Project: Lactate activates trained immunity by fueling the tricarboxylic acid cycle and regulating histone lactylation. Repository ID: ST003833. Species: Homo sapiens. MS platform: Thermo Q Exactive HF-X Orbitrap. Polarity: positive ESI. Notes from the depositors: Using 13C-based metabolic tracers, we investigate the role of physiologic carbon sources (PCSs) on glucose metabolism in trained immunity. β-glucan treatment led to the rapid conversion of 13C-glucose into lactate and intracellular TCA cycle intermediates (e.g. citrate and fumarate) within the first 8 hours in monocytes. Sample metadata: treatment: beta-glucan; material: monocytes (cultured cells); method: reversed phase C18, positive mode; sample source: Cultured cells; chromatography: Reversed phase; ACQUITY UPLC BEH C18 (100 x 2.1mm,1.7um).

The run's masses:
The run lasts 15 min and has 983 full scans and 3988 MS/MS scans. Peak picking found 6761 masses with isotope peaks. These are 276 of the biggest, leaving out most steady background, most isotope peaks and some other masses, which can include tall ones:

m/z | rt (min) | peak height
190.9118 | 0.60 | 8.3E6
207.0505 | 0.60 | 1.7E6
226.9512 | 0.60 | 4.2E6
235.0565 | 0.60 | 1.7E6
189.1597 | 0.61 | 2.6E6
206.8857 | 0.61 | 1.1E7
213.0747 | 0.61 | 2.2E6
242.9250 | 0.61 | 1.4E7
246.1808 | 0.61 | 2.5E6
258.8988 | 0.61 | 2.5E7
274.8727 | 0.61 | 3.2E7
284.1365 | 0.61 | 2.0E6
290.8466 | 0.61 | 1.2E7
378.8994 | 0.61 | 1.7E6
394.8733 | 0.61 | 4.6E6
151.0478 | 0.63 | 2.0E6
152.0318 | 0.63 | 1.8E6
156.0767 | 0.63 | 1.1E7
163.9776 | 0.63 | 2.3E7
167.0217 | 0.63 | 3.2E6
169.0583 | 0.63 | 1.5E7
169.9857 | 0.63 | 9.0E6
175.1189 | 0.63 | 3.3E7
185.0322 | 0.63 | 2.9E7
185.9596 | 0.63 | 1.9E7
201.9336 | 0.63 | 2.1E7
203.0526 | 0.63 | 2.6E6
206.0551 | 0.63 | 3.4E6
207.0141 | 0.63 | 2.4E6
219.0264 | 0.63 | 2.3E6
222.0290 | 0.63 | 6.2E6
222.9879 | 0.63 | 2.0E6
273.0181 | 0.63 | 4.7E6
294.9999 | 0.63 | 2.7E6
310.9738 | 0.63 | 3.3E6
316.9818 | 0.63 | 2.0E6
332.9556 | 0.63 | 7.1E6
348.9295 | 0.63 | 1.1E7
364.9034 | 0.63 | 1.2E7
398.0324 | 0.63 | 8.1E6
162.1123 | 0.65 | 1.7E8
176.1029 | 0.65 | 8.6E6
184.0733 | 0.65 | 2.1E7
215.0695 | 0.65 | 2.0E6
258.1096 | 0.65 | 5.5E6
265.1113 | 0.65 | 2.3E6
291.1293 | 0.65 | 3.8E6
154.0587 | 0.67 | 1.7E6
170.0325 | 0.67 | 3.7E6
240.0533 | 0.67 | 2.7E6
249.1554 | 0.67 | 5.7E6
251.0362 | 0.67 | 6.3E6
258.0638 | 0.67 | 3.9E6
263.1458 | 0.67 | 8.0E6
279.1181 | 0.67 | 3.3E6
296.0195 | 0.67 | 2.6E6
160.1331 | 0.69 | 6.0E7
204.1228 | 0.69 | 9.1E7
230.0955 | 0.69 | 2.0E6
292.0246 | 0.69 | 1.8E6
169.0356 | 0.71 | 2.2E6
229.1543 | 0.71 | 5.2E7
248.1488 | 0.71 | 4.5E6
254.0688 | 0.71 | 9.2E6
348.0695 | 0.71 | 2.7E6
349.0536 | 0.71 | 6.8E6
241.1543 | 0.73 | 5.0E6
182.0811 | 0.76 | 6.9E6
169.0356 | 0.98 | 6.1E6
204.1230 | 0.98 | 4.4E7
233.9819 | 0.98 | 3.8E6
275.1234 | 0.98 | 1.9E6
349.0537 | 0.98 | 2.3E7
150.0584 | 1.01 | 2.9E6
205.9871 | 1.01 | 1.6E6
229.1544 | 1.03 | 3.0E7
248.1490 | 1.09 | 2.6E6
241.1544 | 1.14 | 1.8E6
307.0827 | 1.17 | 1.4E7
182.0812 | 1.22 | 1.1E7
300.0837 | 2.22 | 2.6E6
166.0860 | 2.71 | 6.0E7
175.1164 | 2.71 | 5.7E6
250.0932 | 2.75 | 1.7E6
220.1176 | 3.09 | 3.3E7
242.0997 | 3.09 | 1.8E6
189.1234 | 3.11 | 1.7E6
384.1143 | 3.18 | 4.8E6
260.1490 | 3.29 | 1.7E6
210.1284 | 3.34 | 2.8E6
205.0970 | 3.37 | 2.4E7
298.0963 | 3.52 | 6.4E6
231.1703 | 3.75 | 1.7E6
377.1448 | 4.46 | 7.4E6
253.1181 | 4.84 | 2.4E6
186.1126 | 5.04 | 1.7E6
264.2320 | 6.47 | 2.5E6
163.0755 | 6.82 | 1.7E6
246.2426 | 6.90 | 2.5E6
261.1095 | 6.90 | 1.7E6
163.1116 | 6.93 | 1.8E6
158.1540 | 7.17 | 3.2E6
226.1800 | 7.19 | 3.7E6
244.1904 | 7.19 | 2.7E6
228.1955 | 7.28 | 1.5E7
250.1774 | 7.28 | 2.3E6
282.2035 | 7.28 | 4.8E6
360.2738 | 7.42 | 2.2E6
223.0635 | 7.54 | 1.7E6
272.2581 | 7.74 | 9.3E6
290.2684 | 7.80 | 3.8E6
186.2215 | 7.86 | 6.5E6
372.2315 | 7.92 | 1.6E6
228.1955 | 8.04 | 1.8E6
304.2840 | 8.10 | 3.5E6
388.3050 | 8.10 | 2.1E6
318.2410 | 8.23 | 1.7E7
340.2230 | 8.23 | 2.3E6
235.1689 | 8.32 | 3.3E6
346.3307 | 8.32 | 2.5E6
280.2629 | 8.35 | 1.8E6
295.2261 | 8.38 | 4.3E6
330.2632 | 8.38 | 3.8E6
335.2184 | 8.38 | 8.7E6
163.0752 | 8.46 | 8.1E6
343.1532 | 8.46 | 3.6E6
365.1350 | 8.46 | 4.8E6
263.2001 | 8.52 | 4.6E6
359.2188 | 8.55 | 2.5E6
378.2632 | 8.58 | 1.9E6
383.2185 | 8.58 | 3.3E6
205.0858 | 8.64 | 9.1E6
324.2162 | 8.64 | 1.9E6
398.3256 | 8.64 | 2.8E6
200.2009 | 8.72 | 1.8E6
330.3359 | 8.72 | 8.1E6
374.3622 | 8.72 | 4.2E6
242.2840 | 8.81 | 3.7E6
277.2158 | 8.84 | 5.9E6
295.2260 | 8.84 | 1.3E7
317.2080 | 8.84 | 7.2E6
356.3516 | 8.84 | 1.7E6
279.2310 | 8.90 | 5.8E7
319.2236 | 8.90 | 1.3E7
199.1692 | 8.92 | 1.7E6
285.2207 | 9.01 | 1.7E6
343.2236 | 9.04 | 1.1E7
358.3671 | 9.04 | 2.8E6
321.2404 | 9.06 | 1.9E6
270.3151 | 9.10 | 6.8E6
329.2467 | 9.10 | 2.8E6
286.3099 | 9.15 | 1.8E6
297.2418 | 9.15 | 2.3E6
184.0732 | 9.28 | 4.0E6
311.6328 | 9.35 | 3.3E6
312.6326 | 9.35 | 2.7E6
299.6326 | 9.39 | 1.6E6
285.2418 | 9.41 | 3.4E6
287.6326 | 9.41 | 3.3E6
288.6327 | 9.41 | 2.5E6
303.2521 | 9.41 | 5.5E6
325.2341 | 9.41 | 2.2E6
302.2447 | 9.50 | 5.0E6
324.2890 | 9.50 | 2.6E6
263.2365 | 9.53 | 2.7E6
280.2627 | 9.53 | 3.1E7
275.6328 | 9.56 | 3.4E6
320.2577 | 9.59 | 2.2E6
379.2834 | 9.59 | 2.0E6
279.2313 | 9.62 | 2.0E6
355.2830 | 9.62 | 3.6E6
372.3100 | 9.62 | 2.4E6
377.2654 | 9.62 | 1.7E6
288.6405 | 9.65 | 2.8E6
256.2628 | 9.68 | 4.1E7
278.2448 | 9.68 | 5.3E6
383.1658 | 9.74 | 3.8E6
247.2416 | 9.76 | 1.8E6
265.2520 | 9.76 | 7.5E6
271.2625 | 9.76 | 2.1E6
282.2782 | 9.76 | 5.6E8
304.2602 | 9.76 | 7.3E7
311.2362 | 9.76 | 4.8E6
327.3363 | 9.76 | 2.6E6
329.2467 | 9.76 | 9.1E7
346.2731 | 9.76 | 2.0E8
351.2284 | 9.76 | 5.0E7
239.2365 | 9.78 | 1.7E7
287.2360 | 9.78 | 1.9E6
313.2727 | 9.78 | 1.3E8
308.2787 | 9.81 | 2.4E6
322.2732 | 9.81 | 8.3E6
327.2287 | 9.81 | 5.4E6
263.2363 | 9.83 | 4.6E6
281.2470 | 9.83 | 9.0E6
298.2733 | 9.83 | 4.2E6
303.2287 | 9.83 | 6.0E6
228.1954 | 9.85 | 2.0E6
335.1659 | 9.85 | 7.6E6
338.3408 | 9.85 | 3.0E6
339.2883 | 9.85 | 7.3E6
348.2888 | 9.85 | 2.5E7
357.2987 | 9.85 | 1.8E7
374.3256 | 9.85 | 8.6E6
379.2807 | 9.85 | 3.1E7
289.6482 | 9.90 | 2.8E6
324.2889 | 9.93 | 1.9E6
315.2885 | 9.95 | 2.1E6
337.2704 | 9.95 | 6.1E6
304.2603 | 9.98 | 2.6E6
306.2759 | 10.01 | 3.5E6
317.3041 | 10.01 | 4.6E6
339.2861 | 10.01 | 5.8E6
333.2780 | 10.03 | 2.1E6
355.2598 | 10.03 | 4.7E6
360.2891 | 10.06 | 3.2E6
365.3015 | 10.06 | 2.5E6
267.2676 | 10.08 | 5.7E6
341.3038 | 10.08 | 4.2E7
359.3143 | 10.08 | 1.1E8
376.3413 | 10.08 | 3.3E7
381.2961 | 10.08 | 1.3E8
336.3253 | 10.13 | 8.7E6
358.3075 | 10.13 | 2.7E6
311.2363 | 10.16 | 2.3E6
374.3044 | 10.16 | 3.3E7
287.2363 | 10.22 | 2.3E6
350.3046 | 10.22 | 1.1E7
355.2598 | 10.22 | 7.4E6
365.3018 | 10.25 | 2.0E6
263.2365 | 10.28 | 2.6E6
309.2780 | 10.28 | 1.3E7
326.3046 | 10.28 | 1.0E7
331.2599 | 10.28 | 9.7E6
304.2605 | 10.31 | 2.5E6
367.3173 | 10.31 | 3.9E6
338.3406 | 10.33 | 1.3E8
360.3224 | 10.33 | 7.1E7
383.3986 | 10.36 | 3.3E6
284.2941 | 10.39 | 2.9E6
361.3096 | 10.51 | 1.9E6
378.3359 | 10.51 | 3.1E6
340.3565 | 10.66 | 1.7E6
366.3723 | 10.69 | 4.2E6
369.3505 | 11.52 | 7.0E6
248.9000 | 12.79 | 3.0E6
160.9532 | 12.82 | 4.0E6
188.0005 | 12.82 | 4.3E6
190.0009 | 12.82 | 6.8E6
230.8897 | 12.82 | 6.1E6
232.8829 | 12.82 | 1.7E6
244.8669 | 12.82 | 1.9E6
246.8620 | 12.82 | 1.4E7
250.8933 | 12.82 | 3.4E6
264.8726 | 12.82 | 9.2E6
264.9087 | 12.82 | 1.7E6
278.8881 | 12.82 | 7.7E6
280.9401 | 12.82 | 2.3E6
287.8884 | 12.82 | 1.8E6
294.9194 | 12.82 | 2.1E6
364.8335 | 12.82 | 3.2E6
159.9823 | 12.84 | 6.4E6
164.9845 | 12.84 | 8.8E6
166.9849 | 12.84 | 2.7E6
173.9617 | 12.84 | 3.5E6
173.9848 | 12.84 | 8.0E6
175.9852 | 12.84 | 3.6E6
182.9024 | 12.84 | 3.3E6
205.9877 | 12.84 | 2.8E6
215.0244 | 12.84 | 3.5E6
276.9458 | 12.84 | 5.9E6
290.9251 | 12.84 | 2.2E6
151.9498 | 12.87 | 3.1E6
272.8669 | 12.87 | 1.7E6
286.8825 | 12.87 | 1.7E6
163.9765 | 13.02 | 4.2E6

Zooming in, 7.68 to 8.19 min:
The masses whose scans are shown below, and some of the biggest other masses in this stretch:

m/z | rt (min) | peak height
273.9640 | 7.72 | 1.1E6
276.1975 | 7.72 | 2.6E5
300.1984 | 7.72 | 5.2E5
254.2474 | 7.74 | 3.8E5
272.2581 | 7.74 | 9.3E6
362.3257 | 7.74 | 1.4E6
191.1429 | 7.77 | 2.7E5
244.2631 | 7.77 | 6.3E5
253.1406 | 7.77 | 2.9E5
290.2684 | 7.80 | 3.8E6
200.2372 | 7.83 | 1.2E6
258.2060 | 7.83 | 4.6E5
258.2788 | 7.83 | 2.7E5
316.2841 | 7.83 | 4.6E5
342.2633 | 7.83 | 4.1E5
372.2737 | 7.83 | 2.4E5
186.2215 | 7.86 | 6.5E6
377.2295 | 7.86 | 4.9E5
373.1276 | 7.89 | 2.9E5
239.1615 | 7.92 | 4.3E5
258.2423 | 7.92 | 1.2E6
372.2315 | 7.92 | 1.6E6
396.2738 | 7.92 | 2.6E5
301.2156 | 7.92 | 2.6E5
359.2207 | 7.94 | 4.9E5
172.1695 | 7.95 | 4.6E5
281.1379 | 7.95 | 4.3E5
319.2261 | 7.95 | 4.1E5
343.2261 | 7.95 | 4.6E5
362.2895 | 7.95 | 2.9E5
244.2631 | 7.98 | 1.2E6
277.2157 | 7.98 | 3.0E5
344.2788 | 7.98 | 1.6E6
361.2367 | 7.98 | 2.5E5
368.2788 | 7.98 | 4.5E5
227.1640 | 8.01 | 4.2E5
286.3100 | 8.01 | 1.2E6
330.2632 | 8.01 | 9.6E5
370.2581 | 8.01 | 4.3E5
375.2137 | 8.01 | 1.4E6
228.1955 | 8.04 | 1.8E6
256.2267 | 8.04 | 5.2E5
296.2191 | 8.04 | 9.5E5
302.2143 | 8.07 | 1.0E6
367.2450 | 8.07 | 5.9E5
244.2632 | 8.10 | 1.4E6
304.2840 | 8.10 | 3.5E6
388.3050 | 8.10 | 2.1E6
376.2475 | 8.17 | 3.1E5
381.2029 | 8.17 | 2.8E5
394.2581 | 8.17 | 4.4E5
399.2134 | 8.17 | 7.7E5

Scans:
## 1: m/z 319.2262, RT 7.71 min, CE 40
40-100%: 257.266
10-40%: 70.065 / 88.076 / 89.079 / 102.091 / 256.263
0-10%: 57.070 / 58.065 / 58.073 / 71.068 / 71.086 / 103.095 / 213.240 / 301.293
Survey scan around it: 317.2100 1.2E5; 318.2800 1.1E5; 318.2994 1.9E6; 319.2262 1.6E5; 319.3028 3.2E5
Small ions: 102.091 C5H12NO+, 88.076 C4H10NO+, 70.065 C4H8N+, 57.070 C4H9+. The spectrum may be mixed.

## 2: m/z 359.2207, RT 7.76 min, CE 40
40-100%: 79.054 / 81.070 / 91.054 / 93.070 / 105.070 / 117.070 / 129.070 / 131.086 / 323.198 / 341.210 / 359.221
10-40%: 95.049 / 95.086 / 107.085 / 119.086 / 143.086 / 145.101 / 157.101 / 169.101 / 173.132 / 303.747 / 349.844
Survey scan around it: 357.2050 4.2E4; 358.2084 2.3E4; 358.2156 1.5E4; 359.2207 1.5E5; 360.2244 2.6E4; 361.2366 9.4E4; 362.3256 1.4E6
Ion formula C22H31O4+; adduct and structure open.
Peak assignments:
- 359.221 = precursor
- 341.210 = C22H29O3+ loss of H2O
- 173.132 = C13H17+
- 169.101 = C13H13+
- 157.101 = C12H13+
- 145.101 = C11H13+
- 143.086 = C11H11+
- 131.086 = C10H11+
- 129.070 = C10H9+
- 119.086 = C9H11+
- 117.070 = C9H9+
- 107.085 = C8H11+
- 105.070 = C8H9+
- 95.086 = C7H11+
- 95.049 = C6H7O+
- 93.070 = C7H9+
- 91.054 = C7H7+
- 81.070 = C6H9+
- 79.054 = C6H7+

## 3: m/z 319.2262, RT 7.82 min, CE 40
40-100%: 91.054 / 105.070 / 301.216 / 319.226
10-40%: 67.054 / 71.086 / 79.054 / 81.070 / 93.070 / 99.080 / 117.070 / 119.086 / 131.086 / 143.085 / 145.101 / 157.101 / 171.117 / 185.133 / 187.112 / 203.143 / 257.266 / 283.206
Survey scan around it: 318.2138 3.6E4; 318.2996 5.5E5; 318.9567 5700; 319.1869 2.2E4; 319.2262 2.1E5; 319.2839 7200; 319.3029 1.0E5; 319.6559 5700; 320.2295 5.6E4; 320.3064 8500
Ion formula C20H31O3+; adduct and structure open.
Peak assignments:
- 319.226 = precursor
- 301.216 = C20H29O2+ loss of H2O
- 283.206 = C20H27O+ loss of 2 H2O
- 203.143 = C14H19O+
- 187.112 = C13H15O+
- 185.133 = C14H17+
- 171.117 = C13H15+
- 157.101 = C12H13+
- 145.101 = C11H13+
- 143.085 = C11H11+
- 131.086 = C10H11+
- 119.086 = C9H11+
- 117.070 = C9H9+
- 105.070 = C8H9+
- 99.080 = C6H11O+
- 93.070 = C7H9+
- 91.054 = C7H7+
- 81.070 = C6H9+
- 79.054 = C6H7+
- 71.086 = C5H11+
- 67.054 = C5H7+

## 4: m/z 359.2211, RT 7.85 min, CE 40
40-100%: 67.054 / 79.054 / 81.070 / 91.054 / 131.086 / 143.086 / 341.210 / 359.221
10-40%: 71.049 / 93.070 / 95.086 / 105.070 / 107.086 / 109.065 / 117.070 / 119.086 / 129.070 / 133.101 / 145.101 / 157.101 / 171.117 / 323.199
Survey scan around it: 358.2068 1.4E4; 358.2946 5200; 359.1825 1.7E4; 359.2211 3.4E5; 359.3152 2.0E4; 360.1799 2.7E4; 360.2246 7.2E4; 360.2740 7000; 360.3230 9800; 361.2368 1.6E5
Ion formula C22H31O4+; adduct and structure open.
Peak assignments:
- 359.221 = precursor
- 341.210 = C22H29O3+ loss of H2O
- 323.199 = C22H27O2+ loss of 2 H2O
- 171.117 = C13H15+
- 157.101 = C12H13+
- 145.101 = C11H13+
- 143.086 = C11H11+
- 133.101 = C10H13+
- 131.086 = C10H11+
- 129.070 = C10H9+
- 119.086 = C9H11+
- 117.070 = C9H9+
- 109.065 = C7H9O+
- 107.086 = C8H11+
- 105.070 = C8H9+
- 95.086 = C7H11+
- 93.070 = C7H9+
- 91.054 = C7H7+
- 81.070 = C6H9+
- 79.054 = C6H7+
- 71.049 = C4H7O+
- 67.054 = C5H7+

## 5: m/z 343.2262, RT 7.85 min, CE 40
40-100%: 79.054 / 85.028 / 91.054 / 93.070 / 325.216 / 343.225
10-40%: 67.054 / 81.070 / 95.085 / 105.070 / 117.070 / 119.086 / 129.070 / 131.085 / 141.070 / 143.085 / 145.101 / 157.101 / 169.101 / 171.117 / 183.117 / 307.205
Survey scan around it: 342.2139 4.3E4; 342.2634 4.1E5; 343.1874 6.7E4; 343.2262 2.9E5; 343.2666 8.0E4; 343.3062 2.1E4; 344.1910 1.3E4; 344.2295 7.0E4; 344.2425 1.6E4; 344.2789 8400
Ion formula C22H31O3+; adduct and structure open.
Peak assignments:
- 343.225 = precursor
- 325.216 = C22H29O2+ loss of H2O
- 307.205 = C22H27O+ loss of 2 H2O
- 183.117 = C14H15+
- 171.117 = C13H15+
- 169.101 = C13H13+
- 157.101 = C12H13+
- 145.101 = C11H13+
- 143.085 = C11H11+
- 141.070 = C11H9+
- 131.085 = C10H11+
- 129.070 = C10H9+
- 119.086 = C9H11+
- 117.070 = C9H9+
- 105.070 = C8H9+
- 95.085 = C7H11+
- 93.070 = C7H9+
- 91.054 = C7H7+
- 85.028 = C4H5O2+
- 81.070 = C6H9+
- 79.054 = C6H7+
- 67.054 = C5H7+

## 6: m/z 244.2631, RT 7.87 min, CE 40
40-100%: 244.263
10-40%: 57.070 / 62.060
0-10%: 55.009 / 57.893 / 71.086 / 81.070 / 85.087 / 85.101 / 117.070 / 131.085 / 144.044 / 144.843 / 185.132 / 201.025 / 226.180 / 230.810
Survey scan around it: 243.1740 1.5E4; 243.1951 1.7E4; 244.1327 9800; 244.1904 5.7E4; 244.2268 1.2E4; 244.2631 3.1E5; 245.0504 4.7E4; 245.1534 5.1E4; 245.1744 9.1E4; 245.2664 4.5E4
Ion C15H34NO+, likely [M+H]+ of C15H33NO; structure open.
Peak assignments:
- 244.263 = precursor
- 85.101 = C6H13+
- 81.070 = C6H9+
- 71.086 = C5H11+
- 62.060 = C2H8NO+
- 57.070 = C4H9+
Chance of each structure for C15H33NO [M+H]+:
- 15% 2-(tridecan-2-ylamino)ethanol, CCCCCCCCCCCC(C)NCCO
- 85% other

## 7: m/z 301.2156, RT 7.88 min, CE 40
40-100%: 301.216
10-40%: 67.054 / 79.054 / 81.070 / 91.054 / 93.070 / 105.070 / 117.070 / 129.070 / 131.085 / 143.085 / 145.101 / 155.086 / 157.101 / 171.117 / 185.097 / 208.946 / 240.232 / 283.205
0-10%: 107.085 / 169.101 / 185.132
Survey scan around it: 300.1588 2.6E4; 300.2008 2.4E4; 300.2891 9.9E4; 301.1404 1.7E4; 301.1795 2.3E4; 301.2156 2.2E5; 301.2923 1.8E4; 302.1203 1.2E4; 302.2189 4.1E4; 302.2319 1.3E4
Ion formula C20H29O2+; adduct and structure open.
Peak assignments:
- 301.216 = precursor
- 283.205 = C20H27O+ loss of H2O
- 185.132 = C14H17+
- 185.097 = C13H13O+
- 171.117 = C13H15+
- 169.101 = C13H13+
- 157.101 = C12H13+
- 155.086 = C12H11+
- 145.101 = C11H13+
- 143.085 = C11H11+
- 131.085 = C10H11+
- 129.070 = C10H9+
- 117.070 = C9H9+
- 107.085 = C8H11+
- 105.070 = C8H9+
- 93.070 = C7H9+
- 91.054 = C7H7+
- 81.070 = C6H9+
- 79.054 = C6H7+
- 67.054 = C5H7+

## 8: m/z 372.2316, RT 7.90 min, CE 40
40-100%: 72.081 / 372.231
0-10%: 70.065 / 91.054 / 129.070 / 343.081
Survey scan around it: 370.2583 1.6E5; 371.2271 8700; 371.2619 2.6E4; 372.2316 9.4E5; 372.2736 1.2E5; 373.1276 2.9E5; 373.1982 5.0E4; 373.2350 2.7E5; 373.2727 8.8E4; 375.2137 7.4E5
Neutral formula C26H29NO ([M+H]+); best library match tamoxifen, SMILES CCC(=C(c1ccccc1)c1ccc(OCCN(C)C)cc1)c1ccccc1.
Peak assignments:
- 372.231 = precursor
- 129.070 = C10H9+
- 91.054 = C7H7+
- 72.081 = C4H10N+
- 70.065 = C4H8N+

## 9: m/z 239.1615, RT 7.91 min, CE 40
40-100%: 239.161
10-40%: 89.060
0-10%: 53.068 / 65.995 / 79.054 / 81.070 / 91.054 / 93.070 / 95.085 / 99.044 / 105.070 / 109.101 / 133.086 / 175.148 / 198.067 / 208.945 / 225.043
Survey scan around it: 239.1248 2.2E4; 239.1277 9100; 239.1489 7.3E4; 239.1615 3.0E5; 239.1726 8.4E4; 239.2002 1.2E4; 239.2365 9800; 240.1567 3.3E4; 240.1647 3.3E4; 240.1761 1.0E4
Tentative composition C12H24NaO3+. This spectrum alone may not be enough to confirm it.
Peak assignments:
- 239.161 = precursor
- 109.101 = C8H13+
- 105.070 = C8H9+
- 99.044 = C5H7O2+
- 95.085 = C7H11+
- 93.070 = C7H9+
- 91.054 = C7H7+
- 81.070 = C6H9+
- 79.054 = C6H7+

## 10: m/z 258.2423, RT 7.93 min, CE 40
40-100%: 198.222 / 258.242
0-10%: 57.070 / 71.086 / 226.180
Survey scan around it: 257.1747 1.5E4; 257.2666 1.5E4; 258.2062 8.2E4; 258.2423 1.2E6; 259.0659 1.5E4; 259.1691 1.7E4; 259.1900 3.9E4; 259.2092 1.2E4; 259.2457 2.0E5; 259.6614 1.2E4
[M+H]+ of C15H31NO2; a weak lead is 3-(dodecylamino)propanoic acid, CCCCCCCCCCCCNCCC(=O)O or something close to it. Class: Carboxylic acids and derivatives.
Peak assignments:
- 258.242 = precursor
- 198.222 = C13H28N+ loss of C2H4O2
- 57.070 = C4H9+

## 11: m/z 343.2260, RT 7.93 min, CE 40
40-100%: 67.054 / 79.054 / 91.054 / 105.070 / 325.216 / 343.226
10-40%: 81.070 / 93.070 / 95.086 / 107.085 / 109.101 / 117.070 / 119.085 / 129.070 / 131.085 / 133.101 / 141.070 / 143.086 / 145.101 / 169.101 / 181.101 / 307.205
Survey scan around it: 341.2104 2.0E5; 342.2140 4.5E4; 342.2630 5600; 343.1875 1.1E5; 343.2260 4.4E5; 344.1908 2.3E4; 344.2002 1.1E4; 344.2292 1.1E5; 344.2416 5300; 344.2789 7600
Ion formula C22H31O3+; adduct and structure open.
Peak assignments:
- 343.226 = precursor
- 325.216 = C22H29O2+ loss of H2O
- 307.205 = C22H27O+ loss of 2 H2O
- 181.101 = C14H13+
- 169.101 = C13H13+
- 145.101 = C11H13+
- 143.086 = C11H11+
- 141.070 = C11H9+
- 133.101 = C10H13+
- 131.085 = C10H11+
- 129.070 = C10H9+
- 119.085 = C9H11+
- 117.070 = C9H9+
- 109.101 = C8H13+
- 107.085 = C8H11+
- 105.070 = C8H9+
- 95.086 = C7H11+
- 93.070 = C7H9+
- 91.054 = C7H7+
- 81.070 = C6H9+
- 79.054 = C6H7+
- 67.054 = C5H7+

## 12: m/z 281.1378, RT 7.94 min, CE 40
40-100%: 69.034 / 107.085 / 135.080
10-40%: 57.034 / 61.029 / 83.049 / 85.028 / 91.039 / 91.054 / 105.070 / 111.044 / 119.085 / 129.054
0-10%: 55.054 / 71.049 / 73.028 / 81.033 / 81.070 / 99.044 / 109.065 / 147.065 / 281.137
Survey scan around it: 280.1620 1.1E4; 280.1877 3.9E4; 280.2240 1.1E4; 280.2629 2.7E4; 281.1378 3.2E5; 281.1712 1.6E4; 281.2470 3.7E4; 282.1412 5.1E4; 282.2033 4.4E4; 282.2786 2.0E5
Ion formula C15H21O5+; adduct and structure open.
Peak assignments:
- 281.137 = precursor
- 147.065 = C6H11O4+
- 135.080 = C9H11O+
- 129.054 = C6H9O3+
- 119.085 = C9H11+
- 111.044 = C6H7O2+
- 109.065 = C7H9O+
- 107.085 = C8H11+
- 105.070 = C8H9+
- 99.044 = C5H7O2+
- 91.054 = C7H7+
- 91.039 = C3H7O3+
- 85.028 = C4H5O2+
- 83.049 = C5H7O+
- 81.033 = C5H5O+
- 69.034 = C4H5O+
- 61.029 = C2H5O2+
- 57.034 = C3H5O+
- 55.054 = C4H7+
Chance of each structure for C15H22O6 [M+H-H2O]+:
- 27% Cc1ccc(C2OC(CO)C(O)C(C(O)CO)O2)cc1C
- 9% Cc1ccc(C2OCC(O)C(C(O)C(O)CO)O2)cc1C
- 7% Cc1ccc(C2OCC(O)C(C(O)C(O)CO)O2)c(C)c1
- 57% other

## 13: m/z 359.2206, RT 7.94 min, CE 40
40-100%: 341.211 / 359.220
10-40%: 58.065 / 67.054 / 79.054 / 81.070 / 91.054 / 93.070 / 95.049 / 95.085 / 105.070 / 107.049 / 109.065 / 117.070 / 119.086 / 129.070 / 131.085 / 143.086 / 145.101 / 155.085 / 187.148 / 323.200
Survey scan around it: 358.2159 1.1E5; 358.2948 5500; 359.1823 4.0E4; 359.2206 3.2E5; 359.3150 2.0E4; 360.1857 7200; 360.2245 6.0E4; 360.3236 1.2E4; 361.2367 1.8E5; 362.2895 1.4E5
Ion C22H31O4+, likely [M+H]+ of C22H30O4; structure open.
Peak assignments:
- 359.220 = precursor
- 341.211 = C22H29O3+ loss of H2O
- 323.200 = C22H27O2+ loss of 2 H2O
- 187.148 = C14H19+
- 155.085 = C12H11+
- 145.101 = C11H13+
- 143.086 = C11H11+
- 131.085 = C10H11+
- 129.070 = C10H9+
- 119.086 = C9H11+
- 117.070 = C9H9+
- 109.065 = C7H9O+
- 107.049 = C7H7O+
- 105.070 = C8H9+
- 95.085 = C7H11+
- 95.049 = C6H7O+
- 93.070 = C7H9+
- 91.054 = C7H7+
- 81.070 = C6H9+
- 79.054 = C6H7+
- 67.054 = C5H7+
Chance of each structure for C22H30O4 [M+H]+:
- 19% Canrenoic acid, CC12CCC(=O)C=C1C=CC1C2CCC2(C)C1CCC2(O)CCC(=O)O
- 81% other

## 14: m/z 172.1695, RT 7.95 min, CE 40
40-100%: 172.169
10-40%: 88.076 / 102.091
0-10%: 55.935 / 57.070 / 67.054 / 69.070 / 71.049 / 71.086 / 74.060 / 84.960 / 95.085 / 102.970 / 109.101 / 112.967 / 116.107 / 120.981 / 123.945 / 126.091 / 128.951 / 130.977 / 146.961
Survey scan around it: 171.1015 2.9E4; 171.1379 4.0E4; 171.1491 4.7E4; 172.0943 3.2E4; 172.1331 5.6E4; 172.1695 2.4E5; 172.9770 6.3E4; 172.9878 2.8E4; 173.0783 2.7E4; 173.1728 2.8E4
[M+H]+ of C10H21NO, probably Decanamide, CCCCCCCCCC(N)=O. Class: Fatty Acyls.
Peak assignments:
- 172.169 = precursor
- 116.107 = C6H14NO+ loss of C4H8
- 109.101 = C8H13+
- 102.091 = C5H12NO+ loss of C5H10
- 95.085 = C7H11+
- 88.076 = C4H10NO+ loss of C6H12
- 74.060 = C3H8NO+ loss of C7H14
- 71.086 = C5H11+
- 71.049 = C4H7O+
- 69.070 = C5H9+
- 67.054 = C5H7+
- 57.070 = C4H9+
Chance of each structure for C10H21NO [M+H]+:
- 70% Decanamide, CCCCCCCCCC(N)=O
- 30% other

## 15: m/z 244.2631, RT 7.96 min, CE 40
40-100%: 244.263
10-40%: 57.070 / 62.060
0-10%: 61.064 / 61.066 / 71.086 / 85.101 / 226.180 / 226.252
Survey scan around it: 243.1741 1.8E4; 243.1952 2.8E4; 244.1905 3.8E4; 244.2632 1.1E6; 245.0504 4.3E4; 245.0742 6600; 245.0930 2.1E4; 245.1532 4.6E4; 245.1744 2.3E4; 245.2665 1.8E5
Ion C15H34NO+, likely [M+H]+ of C15H33NO; structure open.
Peak assignments:
- 244.263 = precursor
- 85.101 = C6H13+
- 71.086 = C5H11+
- 62.060 = C2H8NO+
- 61.064 = C3H9O+
- 57.070 = C4H9+
Chance of each structure for C15H33NO [M+H]+:
- 16% 2-(tridecan-2-ylamino)ethanol, CCCCCCCCCCCC(C)NCCO
- 84% other

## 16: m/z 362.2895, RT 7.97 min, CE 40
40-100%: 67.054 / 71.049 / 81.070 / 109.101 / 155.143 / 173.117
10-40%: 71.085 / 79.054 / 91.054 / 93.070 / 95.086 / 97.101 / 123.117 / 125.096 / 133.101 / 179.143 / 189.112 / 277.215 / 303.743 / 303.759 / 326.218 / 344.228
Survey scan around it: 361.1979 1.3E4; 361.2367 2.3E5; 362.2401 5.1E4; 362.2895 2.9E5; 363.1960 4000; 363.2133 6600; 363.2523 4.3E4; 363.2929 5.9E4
Tentatively the lipid FA 19:1;O3 (C19H36O5, [M+NH4]+).
Peak assignments:
- 277.215 = C18H29O2+
- 189.112 = C9H17O4+
- 179.143 = C12H19O+
- 173.117 = C9H17O3+
- 155.143 = C10H19O+
- 133.101 = C10H13+
- 125.096 = C8H13O+
- 123.117 = C9H15+
- 109.101 = C8H13+
- 97.101 = C7H13+
- 95.086 = C7H11+
- 93.070 = C7H9+
- 91.054 = C7H7+
- 81.070 = C6H9+
- 79.054 = C6H7+
- 71.085 = C5H11+
- 71.049 = C4H7O+
- 67.054 = C5H7+

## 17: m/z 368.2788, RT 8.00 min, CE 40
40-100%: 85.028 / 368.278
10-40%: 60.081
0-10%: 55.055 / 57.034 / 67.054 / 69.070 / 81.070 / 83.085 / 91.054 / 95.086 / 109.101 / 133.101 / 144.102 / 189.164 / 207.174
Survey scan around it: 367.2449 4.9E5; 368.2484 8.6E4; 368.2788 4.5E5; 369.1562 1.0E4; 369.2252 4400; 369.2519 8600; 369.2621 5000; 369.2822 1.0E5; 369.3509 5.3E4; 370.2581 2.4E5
Ion formula C21H38NO4+; adduct and structure open. Class: Fatty Acyls.
Peak assignments:
- 368.278 = precursor
- 189.164 = C14H21+
- 144.102 = C7H14NO2+
- 109.101 = C8H13+
- 95.086 = C7H11+
- 85.028 = C4H5O2+
- 81.070 = C6H9+
- 60.081 = C3H10N+

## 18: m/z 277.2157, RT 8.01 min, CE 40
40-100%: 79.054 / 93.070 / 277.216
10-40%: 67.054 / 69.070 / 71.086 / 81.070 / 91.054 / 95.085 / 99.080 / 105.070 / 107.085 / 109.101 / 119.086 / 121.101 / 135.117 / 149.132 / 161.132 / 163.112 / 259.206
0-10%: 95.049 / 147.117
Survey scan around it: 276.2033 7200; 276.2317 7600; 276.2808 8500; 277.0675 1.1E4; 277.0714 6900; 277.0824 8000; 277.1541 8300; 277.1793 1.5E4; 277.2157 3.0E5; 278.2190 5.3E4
Ion formula C18H29O2+; adduct and structure open.
Peak assignments:
- 277.216 = precursor
- 259.206 = C18H27O+ loss of H2O
- 163.112 = C11H15O+
- 161.132 = C12H17+
- 149.132 = C11H17+
- 147.117 = C11H15+
- 135.117 = C10H15+
- 121.101 = C9H13+
- 119.086 = C9H11+
- 109.101 = C8H13+
- 107.085 = C8H11+
- 105.070 = C8H9+
- 99.080 = C6H11O+
- 95.085 = C7H11+
- 95.049 = C6H7O+
- 93.070 = C7H9+
- 91.054 = C7H7+
- 81.070 = C6H9+
- 79.054 = C6H7+
- 71.086 = C5H11+
- 69.070 = C5H9+
- 67.054 = C5H7+

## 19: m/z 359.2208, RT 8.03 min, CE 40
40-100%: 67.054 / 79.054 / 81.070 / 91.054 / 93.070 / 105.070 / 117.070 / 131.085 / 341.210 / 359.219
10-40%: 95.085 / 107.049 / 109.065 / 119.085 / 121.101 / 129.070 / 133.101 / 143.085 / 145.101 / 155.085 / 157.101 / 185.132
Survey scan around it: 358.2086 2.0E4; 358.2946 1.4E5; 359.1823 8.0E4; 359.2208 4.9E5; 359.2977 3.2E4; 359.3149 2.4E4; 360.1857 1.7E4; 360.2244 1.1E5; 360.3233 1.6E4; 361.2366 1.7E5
Ion C22H31O4+, likely [M+H]+ of C22H30O4; structure open.
Peak assignments:
- 359.219 = precursor
- 341.210 = C22H29O3+ loss of H2O
- 185.132 = C14H17+
- 157.101 = C12H13+
- 155.085 = C12H11+
- 145.101 = C11H13+
- 143.085 = C11H11+
- 133.101 = C10H13+
- 131.085 = C10H11+
- 129.070 = C10H9+
- 121.101 = C9H13+
- 119.085 = C9H11+
- 117.070 = C9H9+
- 109.065 = C7H9O+
- 107.049 = C7H7O+
- 105.070 = C8H9+
- 95.085 = C7H11+
- 93.070 = C7H9+
- 91.054 = C7H7+
- 81.070 = C6H9+
- 79.054 = C6H7+
- 67.054 = C5H7+
Chance of each structure for C22H30O4 [M+H]+:
- 23% Canrenoic acid, CC12CCC(=O)C=C1C=CC1C2CCC2(C)C1CCC2(O)CCC(=O)O
- 4% 13-epi-13-J4-NeuroP, CCC1C(=O)C=CC1C=CC(O)CC=CCC=CCC=CCCC(=O)O
- 73% other

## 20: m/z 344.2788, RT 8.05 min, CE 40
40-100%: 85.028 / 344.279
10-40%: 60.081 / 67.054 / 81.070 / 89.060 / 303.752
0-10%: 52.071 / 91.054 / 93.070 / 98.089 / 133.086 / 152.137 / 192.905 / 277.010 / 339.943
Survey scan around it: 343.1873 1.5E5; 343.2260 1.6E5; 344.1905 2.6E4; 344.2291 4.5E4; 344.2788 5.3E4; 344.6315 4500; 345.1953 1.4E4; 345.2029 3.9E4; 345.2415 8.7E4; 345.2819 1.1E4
Ion formula C19H38NO4+; adduct and structure open. Class: Fatty Acyls.
Peak assignments:
- 344.279 = precursor
- 93.070 = C7H9+
- 91.054 = C7H7+
- 85.028 = C4H5O2+
- 81.070 = C6H9+
- 67.054 = C5H7+
- 60.081 = C3H10N+

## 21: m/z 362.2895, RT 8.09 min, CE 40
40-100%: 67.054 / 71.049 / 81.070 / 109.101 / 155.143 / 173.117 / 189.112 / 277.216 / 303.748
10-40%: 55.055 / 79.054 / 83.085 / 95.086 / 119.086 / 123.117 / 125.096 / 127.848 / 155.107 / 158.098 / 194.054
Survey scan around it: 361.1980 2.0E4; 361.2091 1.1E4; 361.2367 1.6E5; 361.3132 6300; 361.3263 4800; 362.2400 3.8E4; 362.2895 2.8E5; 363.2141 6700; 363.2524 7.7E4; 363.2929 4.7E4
Tentatively the lipid FA 19:1;O3 (C19H36O5, [M+NH4]+).
Peak assignments:
- 277.216 = C18H29O2+
- 189.112 = C9H17O4+
- 173.117 = C9H17O3+
- 155.143 = C10H19O+
- 155.107 = C9H15O2+
- 125.096 = C8H13O+
- 123.117 = C9H15+
- 119.086 = C9H11+
- 109.101 = C8H13+
- 95.086 = C7H11+
- 83.085 = C6H11+
- 81.070 = C6H9+
- 79.054 = C6H7+
- 71.049 = C4H7O+
- 67.054 = C5H7+
- 55.055 = C4H7+

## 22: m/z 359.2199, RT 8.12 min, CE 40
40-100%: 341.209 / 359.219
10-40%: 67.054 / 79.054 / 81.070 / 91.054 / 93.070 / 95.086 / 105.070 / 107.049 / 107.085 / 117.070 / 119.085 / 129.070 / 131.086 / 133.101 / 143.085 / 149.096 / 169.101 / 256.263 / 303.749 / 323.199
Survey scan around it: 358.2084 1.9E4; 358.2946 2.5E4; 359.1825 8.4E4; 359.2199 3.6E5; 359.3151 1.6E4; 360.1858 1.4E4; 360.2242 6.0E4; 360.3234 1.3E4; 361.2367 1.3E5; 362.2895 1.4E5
Losses from the precursor: H2O to 341.209, 2 H2O to 323.199. Small ions: 169.101 C13H13+, 149.096 C10H13O+, 143.085 C11H11+, 133.101 C10H13+, 131.086 C10H11+, 129.070 C10H9+, 119.085 C9H11+, 117.070 C9H9+, 107.085 C8H11+, 107.049 C7H7O+, 105.070 C8H9+, 95.086 C7H11+, 93.070 C7H9+, 91.054 C7H7+, 81.070 C6H9+, 79.054 C6H7+, 67.054 C5H7+.

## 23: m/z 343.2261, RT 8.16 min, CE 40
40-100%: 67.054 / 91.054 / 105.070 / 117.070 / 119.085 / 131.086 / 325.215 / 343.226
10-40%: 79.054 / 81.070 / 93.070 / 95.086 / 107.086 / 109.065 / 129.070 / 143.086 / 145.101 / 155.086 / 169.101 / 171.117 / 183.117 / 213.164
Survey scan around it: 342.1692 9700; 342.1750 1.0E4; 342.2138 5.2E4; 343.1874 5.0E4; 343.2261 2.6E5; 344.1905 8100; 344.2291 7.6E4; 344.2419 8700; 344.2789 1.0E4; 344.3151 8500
Ion formula C22H31O3+; adduct and structure open.
Peak assignments:
- 343.226 = precursor
- 325.215 = C22H29O2+ loss of H2O
- 213.164 = C16H21+
- 183.117 = C14H15+
- 171.117 = C13H15+
- 169.101 = C13H13+
- 155.086 = C12H11+
- 145.101 = C11H13+
- 143.086 = C11H11+
- 131.086 = C10H11+
- 129.070 = C10H9+
- 119.085 = C9H11+
- 117.070 = C9H9+
- 109.065 = C7H9O+
- 107.086 = C8H11+
- 105.070 = C8H9+
- 95.086 = C7H11+
- 93.070 = C7H9+
- 91.054 = C7H7+
- 81.070 = C6H9+
- 79.054 = C6H7+
- 67.054 = C5H7+

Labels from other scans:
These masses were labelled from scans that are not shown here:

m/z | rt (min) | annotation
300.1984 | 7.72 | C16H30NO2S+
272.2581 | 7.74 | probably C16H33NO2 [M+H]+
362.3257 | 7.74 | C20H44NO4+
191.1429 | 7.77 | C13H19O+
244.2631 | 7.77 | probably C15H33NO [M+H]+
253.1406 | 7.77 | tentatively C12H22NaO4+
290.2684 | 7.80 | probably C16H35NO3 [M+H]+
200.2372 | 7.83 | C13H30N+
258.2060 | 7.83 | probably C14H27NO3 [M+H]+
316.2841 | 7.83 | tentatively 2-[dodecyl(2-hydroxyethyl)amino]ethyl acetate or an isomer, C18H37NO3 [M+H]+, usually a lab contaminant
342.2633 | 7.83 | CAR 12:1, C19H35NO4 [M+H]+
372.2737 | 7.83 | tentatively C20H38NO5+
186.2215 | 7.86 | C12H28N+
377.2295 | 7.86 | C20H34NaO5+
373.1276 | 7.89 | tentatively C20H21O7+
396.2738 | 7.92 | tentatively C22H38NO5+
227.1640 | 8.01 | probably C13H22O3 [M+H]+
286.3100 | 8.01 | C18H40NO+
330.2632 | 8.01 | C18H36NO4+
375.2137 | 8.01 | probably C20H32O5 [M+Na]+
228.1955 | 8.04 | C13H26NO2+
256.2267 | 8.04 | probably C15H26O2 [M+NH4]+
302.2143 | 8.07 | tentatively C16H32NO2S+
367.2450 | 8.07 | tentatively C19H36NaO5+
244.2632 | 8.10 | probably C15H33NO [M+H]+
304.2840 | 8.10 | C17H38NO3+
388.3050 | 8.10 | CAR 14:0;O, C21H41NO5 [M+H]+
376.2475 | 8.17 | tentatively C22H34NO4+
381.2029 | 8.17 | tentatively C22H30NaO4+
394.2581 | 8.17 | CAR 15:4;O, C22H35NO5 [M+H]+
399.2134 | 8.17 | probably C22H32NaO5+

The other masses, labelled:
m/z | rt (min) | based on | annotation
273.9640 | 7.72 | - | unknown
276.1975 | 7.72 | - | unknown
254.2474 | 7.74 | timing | probably [M+H-H2O]+ of the molecule that gives 272.2581 (C16H33NO2)
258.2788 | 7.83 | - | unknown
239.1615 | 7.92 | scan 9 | tentatively C12H24NaO3+
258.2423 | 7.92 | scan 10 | tentatively 3-(dodecylamino)propanoic acid or an isomer, C15H31NO2 [M+H]+, usually a lab contaminant
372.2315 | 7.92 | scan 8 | putatively tamoxifen, C26H29NO [M+H]+
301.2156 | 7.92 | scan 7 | C20H29O2+
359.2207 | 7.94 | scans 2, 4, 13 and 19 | probably C22H30O4 [M+H]+
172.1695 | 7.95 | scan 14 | likely Decanamide, C10H21NO [M+H]+
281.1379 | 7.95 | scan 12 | C15H21O5+
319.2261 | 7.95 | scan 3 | C20H31O3+
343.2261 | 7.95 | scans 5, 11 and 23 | C22H31O3+
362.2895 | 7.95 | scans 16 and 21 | tentatively FA 19:1;O3, C19H36O5 [M+NH4]+
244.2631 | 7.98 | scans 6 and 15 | probably C15H33NO [M+H]+
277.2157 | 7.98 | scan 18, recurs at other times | C18H29O2+ (perhaps background, or a peak's tail)
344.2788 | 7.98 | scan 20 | C19H38NO4+
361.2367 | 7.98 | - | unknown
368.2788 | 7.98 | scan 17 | C21H38NO4+
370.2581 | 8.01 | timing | probably [M+NH4]+ of the molecule that gives 375.2137 (C20H32O5)
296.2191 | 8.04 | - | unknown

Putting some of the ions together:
- At 7.74 min, 2 masses probably come from one molecule, C16H33NO2: 272.2581 [M+H]+ and 254.2474 [M+H-H2O]+.
- At 8.01 min, 2 masses probably come from one molecule, C20H32O5: 375.2137 [M+Na]+ and 370.2581 [M+NH4]+.